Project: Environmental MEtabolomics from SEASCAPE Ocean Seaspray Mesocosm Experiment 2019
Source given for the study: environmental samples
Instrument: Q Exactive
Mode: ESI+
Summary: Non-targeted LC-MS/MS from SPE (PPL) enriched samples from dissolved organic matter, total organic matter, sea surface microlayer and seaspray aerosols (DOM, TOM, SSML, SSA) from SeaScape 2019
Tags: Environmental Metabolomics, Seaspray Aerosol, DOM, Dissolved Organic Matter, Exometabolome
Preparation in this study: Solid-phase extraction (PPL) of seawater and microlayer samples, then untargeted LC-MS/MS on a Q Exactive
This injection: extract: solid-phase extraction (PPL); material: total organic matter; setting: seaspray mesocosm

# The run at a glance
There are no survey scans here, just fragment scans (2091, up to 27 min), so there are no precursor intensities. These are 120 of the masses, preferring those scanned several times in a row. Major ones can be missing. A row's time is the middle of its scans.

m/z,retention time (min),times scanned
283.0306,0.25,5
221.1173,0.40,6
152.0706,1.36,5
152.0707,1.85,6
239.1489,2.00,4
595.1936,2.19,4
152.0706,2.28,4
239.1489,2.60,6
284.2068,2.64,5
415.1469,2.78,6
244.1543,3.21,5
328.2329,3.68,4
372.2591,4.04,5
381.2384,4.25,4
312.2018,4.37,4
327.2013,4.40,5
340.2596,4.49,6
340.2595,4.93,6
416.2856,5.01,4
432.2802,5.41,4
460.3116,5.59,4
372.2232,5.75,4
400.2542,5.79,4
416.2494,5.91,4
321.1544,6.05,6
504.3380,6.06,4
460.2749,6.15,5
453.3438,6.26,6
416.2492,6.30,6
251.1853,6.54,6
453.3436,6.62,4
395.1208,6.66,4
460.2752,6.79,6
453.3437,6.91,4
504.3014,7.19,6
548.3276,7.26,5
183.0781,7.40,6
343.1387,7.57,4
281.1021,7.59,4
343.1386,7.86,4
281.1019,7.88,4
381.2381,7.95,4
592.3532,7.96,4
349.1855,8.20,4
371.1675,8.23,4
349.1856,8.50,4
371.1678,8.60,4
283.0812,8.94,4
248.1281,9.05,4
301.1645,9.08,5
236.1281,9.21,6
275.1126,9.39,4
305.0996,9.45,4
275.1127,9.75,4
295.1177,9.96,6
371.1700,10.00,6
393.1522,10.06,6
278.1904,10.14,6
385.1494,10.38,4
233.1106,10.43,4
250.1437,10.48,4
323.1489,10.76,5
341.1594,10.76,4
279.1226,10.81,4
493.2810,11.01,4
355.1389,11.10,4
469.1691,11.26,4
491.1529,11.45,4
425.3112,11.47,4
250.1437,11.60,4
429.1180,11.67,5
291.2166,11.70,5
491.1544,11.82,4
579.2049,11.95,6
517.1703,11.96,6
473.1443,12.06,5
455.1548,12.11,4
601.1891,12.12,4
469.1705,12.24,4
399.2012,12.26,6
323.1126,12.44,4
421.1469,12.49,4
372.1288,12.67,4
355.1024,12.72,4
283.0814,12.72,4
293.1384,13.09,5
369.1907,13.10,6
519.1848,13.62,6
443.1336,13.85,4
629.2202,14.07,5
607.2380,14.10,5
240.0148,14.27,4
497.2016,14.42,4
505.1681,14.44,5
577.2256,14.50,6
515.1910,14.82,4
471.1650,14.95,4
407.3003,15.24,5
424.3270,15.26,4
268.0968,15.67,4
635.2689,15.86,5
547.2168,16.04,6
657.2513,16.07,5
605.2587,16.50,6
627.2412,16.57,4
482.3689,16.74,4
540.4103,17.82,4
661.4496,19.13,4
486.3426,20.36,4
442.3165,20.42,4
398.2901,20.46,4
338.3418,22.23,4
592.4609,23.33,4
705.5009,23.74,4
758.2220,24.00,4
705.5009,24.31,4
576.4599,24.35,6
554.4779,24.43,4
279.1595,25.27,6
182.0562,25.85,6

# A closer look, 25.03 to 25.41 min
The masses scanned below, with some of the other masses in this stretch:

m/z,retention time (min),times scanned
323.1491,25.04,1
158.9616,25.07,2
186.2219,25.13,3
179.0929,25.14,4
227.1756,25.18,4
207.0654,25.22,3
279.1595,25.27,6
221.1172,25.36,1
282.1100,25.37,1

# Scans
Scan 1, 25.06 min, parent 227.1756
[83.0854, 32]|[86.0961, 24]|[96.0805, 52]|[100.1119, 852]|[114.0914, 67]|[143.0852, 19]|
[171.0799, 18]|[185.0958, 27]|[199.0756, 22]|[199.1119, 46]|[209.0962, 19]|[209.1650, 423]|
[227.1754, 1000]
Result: Ion C12H23N2O2+, likely [M+H]+ of C12H22N2O2; structure open. Estimated probability 0.81.
Peak formulas, by exact mass:
96.0805 C6H10N+
100.1119 C6H14N+
114.0914 C6H12NO+
209.1650 C12H21N2O+ (H2O lost)
227.1754 precursor
Candidates for C12H22N2O2 [M+H]+, with the chance of each:
1,8-diazacyclotetradecane-2,7-dione, O=C1CCCCC(=O)NCCCCCCN1 (37%)
not listed (63%)

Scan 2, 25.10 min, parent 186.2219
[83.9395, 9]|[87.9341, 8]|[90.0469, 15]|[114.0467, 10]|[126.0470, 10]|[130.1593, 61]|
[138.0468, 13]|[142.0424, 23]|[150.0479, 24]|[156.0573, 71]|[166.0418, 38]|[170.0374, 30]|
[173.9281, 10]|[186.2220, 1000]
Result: Composition C12H28N+; not identified further.

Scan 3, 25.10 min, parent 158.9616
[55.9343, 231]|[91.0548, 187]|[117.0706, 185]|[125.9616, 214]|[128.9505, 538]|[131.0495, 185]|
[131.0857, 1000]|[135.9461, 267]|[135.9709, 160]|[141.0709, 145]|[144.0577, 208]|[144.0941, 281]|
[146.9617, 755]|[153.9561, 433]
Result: Likely salt cluster ion. Estimated probability 0.96.

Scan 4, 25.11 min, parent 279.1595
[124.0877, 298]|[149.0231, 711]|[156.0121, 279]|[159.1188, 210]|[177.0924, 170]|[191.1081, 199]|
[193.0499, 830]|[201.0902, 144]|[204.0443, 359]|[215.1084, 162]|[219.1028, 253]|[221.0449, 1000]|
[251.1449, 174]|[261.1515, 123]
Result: Composition C16H23O4+; not identified further. A better scan would help confirm this.

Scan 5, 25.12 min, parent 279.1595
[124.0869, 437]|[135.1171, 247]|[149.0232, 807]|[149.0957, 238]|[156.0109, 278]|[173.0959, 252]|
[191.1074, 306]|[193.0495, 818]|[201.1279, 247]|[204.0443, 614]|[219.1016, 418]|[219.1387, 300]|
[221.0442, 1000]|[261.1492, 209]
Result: Ion formula probably C16H23O4+. Estimated probability 0.63.
Peak formulas, by exact mass:
135.1171 C10H15+
149.0232 C8H5O3+
149.0957 C10H13O+
173.0959 C12H13O+
191.1074 C12H15O2+ (C4H8O2 lost)
193.0495 C10H9O4+ (C6H14 lost)
201.1279 C14H17O+ (C2H6O3 lost)
219.1016 C13H15O3+ (C3H8O lost)
219.1387 C14H19O2+ (C2H4O2 lost)
261.1492 C16H21O3+ (H2O lost)

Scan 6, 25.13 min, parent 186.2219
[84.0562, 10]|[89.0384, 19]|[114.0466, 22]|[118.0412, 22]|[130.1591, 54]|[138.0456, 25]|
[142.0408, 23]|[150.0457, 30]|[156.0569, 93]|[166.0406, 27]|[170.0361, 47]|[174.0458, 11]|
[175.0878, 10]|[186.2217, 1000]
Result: Composition C12H28N+; not identified further.

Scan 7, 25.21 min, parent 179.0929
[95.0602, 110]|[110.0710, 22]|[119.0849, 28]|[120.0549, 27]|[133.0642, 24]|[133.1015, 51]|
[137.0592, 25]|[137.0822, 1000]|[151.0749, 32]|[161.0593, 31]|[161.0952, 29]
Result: Ion C8H11N4O+, likely [M+H]+ of C8H10N4O; structure open. Estimated probability 0.90.
Peak formulas, by exact mass:
95.0602 C5H7N2+ (C3H4N2O lost)
137.0822 C6H9N4+ (C2H2O lost)

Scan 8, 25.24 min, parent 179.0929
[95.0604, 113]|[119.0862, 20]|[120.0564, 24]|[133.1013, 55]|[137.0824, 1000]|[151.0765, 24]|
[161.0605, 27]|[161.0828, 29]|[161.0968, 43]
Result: Ion C8H11N4O+, likely [M+H]+ of C8H10N4O; structure open. Estimated probability 0.89.
Peak formulas, by exact mass:
95.0604 C5H7N2+ (C3H4N2O lost)
137.0824 C6H9N4+ (C2H2O lost)

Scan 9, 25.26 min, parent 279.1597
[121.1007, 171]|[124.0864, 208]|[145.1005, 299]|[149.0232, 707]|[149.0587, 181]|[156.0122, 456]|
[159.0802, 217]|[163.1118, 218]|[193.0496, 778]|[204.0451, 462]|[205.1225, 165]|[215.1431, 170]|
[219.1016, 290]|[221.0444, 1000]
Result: Ion formula probably C16H23O4+. Estimated probability 0.63.
Peak formulas, by exact mass:
121.1007 C9H13+
145.1005 C11H13+
149.0232 C8H5O3+
149.0587 C9H9O2+
159.0802 C11H11O+
163.1118 C11H15O+
193.0496 C10H9O4+ (C6H14 lost)
205.1225 C13H17O2+ (C3H6O2 lost)
215.1431 C15H19O+ (CH2O2 + H2O lost)
219.1016 C13H15O3+ (C3H8O lost)

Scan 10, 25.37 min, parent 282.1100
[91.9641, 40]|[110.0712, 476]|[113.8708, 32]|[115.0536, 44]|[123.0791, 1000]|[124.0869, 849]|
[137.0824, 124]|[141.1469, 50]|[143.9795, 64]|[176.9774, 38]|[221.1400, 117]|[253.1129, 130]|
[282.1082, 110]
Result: By mass alone: 137.0824 C6H9N4+, 124.0869 C6H10N3+, 110.0712 C5H8N3+.

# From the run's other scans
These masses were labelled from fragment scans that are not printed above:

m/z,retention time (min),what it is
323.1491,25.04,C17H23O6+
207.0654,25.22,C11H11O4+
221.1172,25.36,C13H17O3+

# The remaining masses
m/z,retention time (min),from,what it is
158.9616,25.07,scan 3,probably a salt cluster ion
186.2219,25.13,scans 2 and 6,probably C12H28N+
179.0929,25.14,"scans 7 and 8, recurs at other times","probably C8H10N4O [M+H]+ (perhaps background, or a peak's tail)"
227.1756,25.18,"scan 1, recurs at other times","probably C12H22N2O2 [M+H]+ (perhaps background, or a peak's tail)"
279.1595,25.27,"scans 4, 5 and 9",probably C16H23O4+
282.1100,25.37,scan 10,unlabelled